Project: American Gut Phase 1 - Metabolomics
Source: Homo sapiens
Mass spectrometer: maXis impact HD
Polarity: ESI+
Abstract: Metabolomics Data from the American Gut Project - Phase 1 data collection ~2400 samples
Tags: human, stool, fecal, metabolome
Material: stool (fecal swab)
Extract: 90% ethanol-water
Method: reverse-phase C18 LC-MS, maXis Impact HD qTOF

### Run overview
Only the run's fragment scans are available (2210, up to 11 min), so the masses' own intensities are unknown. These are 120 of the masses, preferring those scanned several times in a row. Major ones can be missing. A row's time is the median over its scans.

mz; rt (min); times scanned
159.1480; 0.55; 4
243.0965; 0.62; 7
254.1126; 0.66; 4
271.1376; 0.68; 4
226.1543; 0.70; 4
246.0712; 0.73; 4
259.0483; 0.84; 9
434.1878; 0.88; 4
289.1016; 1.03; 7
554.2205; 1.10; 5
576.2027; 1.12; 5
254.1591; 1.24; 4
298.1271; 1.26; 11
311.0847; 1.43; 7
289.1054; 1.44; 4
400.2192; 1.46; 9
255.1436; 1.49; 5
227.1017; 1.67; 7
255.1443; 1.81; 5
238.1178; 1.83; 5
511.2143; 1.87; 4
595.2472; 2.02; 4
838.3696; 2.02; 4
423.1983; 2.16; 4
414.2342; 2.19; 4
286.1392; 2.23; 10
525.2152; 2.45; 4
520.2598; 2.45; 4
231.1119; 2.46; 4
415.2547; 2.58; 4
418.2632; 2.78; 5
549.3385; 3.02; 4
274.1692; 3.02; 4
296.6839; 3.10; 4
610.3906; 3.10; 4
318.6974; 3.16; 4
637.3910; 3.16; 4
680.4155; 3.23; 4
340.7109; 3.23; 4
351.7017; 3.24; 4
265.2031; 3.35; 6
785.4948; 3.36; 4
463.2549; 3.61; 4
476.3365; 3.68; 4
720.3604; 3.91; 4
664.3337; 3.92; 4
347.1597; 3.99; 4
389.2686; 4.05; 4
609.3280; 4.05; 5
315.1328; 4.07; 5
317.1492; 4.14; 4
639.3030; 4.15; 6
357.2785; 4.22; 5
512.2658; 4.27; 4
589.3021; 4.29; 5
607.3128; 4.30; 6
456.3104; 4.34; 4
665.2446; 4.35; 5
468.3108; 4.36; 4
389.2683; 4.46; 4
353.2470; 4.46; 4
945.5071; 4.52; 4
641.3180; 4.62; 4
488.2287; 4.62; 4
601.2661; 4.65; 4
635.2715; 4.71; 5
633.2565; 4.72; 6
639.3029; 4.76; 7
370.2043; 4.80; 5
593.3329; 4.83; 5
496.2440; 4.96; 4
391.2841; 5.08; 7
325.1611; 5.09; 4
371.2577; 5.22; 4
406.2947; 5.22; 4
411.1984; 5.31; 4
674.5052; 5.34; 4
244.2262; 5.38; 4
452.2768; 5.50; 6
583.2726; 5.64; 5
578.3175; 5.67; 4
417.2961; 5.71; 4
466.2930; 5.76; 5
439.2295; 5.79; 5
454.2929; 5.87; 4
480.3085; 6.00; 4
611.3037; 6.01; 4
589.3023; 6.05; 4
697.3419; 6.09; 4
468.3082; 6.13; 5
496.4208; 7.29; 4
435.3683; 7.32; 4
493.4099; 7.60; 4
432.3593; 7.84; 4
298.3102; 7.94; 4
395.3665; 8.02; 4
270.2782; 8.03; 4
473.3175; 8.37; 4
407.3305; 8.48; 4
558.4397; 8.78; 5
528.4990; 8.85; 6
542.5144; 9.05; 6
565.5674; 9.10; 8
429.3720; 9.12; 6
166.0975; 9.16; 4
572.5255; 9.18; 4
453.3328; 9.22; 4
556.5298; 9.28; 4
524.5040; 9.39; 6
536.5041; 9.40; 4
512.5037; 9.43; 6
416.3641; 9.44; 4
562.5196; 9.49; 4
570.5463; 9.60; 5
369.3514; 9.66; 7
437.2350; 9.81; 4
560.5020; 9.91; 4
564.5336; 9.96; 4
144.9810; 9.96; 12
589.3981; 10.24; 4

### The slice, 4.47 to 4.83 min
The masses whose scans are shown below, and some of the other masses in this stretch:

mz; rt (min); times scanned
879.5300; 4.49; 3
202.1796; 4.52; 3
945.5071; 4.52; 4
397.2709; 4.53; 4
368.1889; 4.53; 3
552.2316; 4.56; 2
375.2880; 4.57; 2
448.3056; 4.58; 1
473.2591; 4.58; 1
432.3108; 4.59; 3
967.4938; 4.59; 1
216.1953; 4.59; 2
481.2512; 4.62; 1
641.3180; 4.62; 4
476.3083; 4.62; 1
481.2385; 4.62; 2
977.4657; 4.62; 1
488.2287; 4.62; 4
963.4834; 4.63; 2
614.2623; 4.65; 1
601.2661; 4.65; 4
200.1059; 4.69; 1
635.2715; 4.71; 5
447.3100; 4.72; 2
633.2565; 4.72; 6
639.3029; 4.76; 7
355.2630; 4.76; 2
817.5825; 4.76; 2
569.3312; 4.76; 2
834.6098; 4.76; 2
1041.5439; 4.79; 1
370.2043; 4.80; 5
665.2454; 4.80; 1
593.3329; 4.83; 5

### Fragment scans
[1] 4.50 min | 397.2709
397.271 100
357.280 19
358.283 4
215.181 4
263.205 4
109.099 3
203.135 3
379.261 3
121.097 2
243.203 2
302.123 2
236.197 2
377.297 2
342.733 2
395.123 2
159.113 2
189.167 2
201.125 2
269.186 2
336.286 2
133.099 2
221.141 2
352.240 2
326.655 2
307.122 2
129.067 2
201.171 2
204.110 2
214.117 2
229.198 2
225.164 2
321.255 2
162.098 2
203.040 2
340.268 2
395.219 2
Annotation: The ion is C24H38NaO3+. This ion alone may not settle the call.

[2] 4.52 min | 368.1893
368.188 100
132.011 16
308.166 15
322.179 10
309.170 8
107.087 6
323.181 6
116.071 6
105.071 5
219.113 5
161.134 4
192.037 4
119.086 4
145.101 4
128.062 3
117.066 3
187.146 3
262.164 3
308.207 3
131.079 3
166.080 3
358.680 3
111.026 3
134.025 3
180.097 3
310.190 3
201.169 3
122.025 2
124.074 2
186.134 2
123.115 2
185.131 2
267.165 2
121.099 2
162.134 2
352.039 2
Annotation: Likely formula C19H29NO4S ([M+H]+, ion C19H30NO4S+).
Peak assignments: 111.026 C6H7S+; 116.071 C5H10NO2+; 119.086 C9H11+; 123.115 C9H15+; 124.074 C7H10NO+; 128.062 C10H8+•; 132.011 C4H6NO2S+; 145.101 C11H13+; 161.134 C9H21S+; 166.080 C10H14S+•; 180.097 C11H16S+•; 185.131 C14H17+; 187.146 C14H19+; 267.165 C15H25NOS+•; 308.166 C17H26NO2S+; 322.179 C18H28NO2S+; 368.188 C19H30NO4S+ precursor

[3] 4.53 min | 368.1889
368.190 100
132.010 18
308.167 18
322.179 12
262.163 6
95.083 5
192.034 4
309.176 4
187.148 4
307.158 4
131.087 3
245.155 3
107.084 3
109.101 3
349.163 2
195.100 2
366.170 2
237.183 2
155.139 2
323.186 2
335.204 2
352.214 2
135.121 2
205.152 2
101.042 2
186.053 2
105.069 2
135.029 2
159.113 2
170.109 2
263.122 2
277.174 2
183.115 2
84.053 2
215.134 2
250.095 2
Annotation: Losses from the precursor: C2H4O2 to 308.167. By mass alone: 109.101 C8H13+, 105.069 C8H9+. No formula scored well. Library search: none.

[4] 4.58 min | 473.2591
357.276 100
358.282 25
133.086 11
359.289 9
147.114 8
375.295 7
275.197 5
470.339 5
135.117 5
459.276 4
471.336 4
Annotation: Ion formula probably C24H41O7S+. A better scan would help confirm this. Much of the strong signal is not assigned to this ion.

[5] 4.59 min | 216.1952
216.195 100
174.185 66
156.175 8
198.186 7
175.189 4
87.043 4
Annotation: Likely formula C12H25NO2 ([M+H]+, ion C12H26NO2+). A better scan would help confirm this.
Candidates for C12H25NO2 [M+H]+, with the chance of each: CC(=O)NCCCCCCCCCCO (in silico) (0.13); CCCCCCCCN(CCO)C(C)=O (in silico) (0.04); none of these (0.83)
Peak assignments: 87.043 C4H7O2+; 174.185 C10H24NO+; 216.195 C12H26NO2+ precursor

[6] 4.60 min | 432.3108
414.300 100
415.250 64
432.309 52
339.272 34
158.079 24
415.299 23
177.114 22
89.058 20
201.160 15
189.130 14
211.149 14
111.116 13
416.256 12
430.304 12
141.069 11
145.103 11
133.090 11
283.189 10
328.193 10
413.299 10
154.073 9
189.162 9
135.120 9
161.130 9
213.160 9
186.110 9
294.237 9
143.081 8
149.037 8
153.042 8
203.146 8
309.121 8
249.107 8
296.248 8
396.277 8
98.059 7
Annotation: The ion is C26H42NO4+.

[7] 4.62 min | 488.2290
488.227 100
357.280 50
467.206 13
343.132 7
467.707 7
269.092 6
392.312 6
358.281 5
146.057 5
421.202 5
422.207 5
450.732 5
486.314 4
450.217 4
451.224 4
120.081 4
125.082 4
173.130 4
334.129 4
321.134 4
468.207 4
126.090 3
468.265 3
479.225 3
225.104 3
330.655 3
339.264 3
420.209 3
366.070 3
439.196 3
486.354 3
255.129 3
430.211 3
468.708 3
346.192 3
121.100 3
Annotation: By mass alone: 121.100 C9H13+, 120.081 C8H10N+. No formula scored well. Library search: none.

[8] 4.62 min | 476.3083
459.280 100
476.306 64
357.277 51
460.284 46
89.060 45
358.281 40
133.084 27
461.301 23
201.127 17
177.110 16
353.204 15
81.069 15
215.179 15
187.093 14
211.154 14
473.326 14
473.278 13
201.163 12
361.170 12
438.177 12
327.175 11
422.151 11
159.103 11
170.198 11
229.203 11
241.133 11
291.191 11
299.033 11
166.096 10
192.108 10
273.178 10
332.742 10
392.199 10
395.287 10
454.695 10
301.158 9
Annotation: Losses from the precursor: NH3 to 459.280. By mass alone: 89.060 C4H9O2+, 81.069 C6H9+. Often a marker: 89.060 (polyethylene glycol unit); isomers are possible. No formula scored well. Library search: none.

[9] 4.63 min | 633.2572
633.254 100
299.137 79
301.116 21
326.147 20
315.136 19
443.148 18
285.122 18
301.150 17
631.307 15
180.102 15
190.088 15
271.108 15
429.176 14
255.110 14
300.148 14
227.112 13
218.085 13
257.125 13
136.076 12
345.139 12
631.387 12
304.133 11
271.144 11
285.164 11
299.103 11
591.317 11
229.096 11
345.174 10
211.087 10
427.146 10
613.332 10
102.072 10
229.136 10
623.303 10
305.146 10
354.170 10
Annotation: Ion formula probably C33H37N4O9+. This spectrum alone may not be enough to confirm it.
Peak assignments: 136.076 C8H10NO+; 229.096 C13H13N2O2+; 255.110 C15H15N2O2+; 257.125 C15H17N2O2+; 271.144 C16H19N2O2+; 285.122 C16H17N2O3+; 299.137 C17H19N2O3+; 300.148 C20H18N3+; 301.116 C16H17N2O4+; 305.146 C16H21N2O4+; 326.147 C18H20N3O3+; 345.174 C14H25N4O6+; 633.254 C33H37N4O9+ precursor

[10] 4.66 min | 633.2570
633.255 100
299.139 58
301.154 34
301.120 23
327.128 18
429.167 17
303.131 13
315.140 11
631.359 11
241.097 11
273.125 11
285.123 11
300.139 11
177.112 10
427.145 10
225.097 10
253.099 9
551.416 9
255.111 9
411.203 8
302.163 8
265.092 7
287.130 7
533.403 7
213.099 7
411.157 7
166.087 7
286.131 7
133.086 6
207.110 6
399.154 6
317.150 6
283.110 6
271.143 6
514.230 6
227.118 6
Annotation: Ion formula probably C33H37N4O9+. This spectrum alone may not be enough to confirm it.
Peak assignments: 207.110 C11H15N2O2+; 213.099 C13H13N2O+; 225.097 C9H13N4O3+; 227.118 C14H15N2O+; 241.097 C14H13N2O2+; 255.111 C15H15N2O2+; 271.143 C16H19N2O2+; 273.125 C20H17O+; 285.123 C16H17N2O3+; 286.131 C19H16N3+; 301.154 C17H21N2O3+; 302.163 C20H20N3+; 303.131 C16H19N2O4+; 317.150 C22H21O2+; 327.128 C13H19N4O6+; 411.157 C27H23O4+; 429.167 C27H25O5+; 514.230 C30H32N3O5+; 633.255 C33H37N4O9+ precursor

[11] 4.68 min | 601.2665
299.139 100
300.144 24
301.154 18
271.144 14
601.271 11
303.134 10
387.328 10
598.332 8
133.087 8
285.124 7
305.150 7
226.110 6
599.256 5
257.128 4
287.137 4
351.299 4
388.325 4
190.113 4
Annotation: Ion formula probably C33H37N4O7+. A better scan would help confirm this.
Peak assignments: 257.128 C15H17N2O2+; 285.124 C21H17O+; 287.137 C16H19N2O3+; 299.139 C17H19N2O3+; 301.154 C17H21N2O3+

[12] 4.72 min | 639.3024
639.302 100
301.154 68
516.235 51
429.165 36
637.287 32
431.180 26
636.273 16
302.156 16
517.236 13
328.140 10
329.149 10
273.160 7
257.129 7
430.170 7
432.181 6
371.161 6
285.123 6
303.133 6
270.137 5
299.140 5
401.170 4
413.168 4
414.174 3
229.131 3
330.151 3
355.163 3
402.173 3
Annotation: Ranked ion formulas (unconfirmed): C33H43N4O9+ 0.13. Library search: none.

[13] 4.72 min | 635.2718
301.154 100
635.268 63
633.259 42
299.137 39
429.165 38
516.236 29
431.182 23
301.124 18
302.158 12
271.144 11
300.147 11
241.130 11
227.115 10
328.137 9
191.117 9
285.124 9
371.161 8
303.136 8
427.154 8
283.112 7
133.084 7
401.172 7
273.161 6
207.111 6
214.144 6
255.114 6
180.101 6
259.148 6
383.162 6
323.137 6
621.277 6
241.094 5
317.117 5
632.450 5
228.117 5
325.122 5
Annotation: Ion formula probably C36H38F3N2O5+.
Candidates for C36H34F3NO5 [M+NH4]+, with the chance of each: COc1ccc(-c2ccc(C(=O)O)cc2C)cc1-c1ccc(C)cc1CN1C(=O)OC(c2cc(C)cc(C(F)(F)F)c2)C1(C)C (0.20); none of these (0.80)
Peak assignments: 214.144 C11H20NO3+; 227.115 C14H15N2O+; 635.268 C36H38F3N2O5+ precursor

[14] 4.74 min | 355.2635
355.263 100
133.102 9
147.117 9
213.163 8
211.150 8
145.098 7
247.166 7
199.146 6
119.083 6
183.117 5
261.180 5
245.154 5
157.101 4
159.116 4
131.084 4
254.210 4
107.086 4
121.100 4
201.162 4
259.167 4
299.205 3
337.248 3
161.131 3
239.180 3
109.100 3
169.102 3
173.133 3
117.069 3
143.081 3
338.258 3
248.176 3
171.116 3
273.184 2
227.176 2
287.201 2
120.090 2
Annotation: Likely formula C24H38O4 ([M+H-2H2O]+, ion C24H35O2+).
Candidates for C24H38O4 [M+H-2H2O]+, with the chance of each: Apocholic acid, CC(CCC(=O)O)C1CCC2=C3CCC4CC(O)CCC4(C)C3CC(O)C21C (0.17); CC(CCC(=O)O)C1CCC2C3C(O)CC4CCC=CC4(C)C3CC(O)C12C (0.07); none of these (0.76)
Peak assignments: 107.086 C8H11+; 109.100 C8H13+; 117.069 C9H9+; 119.083 C9H11+; 121.100 C9H13+; 131.084 C10H11+; 147.117 C11H15+; 157.101 C12H13+; 159.116 C12H15+; 161.131 C12H17+; 171.116 C13H15+; 183.117 C14H15+; 199.146 C15H19+; 201.162 C15H21+; 213.163 C16H21+; 227.176 C17H23+; 247.166 C16H23O2+; 248.176 C16H24O2+•; 259.167 C17H23O2+; 273.184 C18H25O2+; 337.248 C24H33O+; 338.258 C24H34O+•; 355.263 C24H35O2+ precursor

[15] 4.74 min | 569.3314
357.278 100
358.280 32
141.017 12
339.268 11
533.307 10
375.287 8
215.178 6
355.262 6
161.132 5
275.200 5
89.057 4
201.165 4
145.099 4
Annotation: Likely CC(CCC(=O)O)C1CCC2C3C(O)CC4CC(OC5OC(C(=O)O)C(O)C(O)C5O)CCC4(C)C3CCC12C or a close isomer (C30H48O10, [M+H]+).
Peak assignments: 141.017 C6H5O4+; 145.099 C11H13+; 161.132 C12H17+; 215.178 C16H23+; 275.200 C18H27O2+; 339.268 C24H35O+; 355.262 C24H35O2+; 357.278 C24H37O2+; 375.287 C24H39O3+; 533.307 C30H45O8+

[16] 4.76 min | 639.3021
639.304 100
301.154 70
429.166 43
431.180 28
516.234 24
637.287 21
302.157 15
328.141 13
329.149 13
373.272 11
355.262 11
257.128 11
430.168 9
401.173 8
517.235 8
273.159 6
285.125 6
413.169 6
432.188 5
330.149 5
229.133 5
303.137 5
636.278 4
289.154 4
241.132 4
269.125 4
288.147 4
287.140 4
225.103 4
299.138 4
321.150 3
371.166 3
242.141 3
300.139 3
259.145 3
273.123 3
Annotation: Ranked ion formulas (unconfirmed): C33H43N4O9+ 0.14. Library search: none.

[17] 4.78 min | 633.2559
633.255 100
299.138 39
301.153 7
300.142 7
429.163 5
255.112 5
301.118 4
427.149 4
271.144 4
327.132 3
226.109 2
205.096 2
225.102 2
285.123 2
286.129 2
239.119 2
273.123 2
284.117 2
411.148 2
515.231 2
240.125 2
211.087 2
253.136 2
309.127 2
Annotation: Ion formula probably C33H37N4O9+.
Peak assignments: 205.096 C11H13N2O2+; 211.087 C13H11N2O+; 225.102 C14H13N2O+; 253.136 C9H21N2O6+; 255.112 C15H15N2O2+; 284.117 C19H14N3+; 285.123 C16H17N2O3+; 299.138 C17H19N2O3+; 301.153 C17H21N2O3+; 327.132 C18H19N2O4+; 411.148 C17H23N4O8+; 429.163 C22H25N2O7+; 633.255 C33H37N4O9+ precursor

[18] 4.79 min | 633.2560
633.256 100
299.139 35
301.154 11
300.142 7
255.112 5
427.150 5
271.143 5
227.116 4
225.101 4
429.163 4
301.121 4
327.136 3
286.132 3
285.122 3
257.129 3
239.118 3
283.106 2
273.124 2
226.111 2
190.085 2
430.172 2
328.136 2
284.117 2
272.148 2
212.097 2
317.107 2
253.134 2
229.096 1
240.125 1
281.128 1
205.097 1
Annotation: Ion formula probably C33H37N4O9+.
Peak assignments: 190.085 C11H12NO2+; 225.101 C14H13N2O+; 227.116 C14H15N2O+; 229.096 C13H13N2O2+; 239.118 C15H15N2O+; 253.134 C16H17N2O+; 255.112 C15H15N2O2+; 257.129 C20H17+; 271.143 C16H19N2O2+; 273.124 C20H17O+; 283.106 C16H15N2O3+; 284.117 C19H14N3+; 285.122 C16H17N2O3+; 286.132 C19H16N3+; 301.154 C17H21N2O3+; 328.136 C15H22NO7+; 429.163 C22H25N2O7+; 430.172 C25H24N3O4+; 633.256 C33H37N4O9+ precursor

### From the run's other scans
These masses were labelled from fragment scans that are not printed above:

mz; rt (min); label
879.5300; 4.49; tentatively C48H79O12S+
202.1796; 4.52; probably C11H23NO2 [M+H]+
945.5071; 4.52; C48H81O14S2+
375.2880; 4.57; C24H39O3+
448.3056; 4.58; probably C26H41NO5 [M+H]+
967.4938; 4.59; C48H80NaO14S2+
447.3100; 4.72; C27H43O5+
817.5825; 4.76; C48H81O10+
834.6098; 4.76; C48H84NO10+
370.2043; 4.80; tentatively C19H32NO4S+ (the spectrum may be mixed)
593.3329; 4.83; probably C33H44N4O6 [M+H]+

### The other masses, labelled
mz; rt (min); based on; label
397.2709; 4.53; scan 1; probably C24H38NaO3+
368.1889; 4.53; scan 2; probably C19H29NO4S [M+H]+
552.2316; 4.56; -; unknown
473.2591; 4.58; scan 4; tentatively C24H41O7S+ (the spectrum may be mixed)
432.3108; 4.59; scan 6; probably C26H42NO4+
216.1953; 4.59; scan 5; probably C12H25NO2 [M+H]+
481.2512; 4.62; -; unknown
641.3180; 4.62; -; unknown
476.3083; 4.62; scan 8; unknown
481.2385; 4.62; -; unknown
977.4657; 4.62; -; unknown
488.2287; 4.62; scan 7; unknown
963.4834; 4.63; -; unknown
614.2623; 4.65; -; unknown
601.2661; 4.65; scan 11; tentatively C33H37N4O7+
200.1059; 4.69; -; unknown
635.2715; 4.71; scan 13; tentatively C36H38F3N2O5+
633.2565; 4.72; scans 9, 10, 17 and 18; tentatively C33H37N4O9+
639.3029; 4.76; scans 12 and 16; unknown
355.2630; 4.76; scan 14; probably C24H38O4 [M+H-2H2O]+
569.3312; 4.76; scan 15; likely CC(CCC(=O)O)C1CCC2C3C(O)CC4CC(OC5OC(C(=O)O)C(O)C(O)C5O)CCC4(C)C3CCC12C or an isomer, C30H48O10 [M+H]+
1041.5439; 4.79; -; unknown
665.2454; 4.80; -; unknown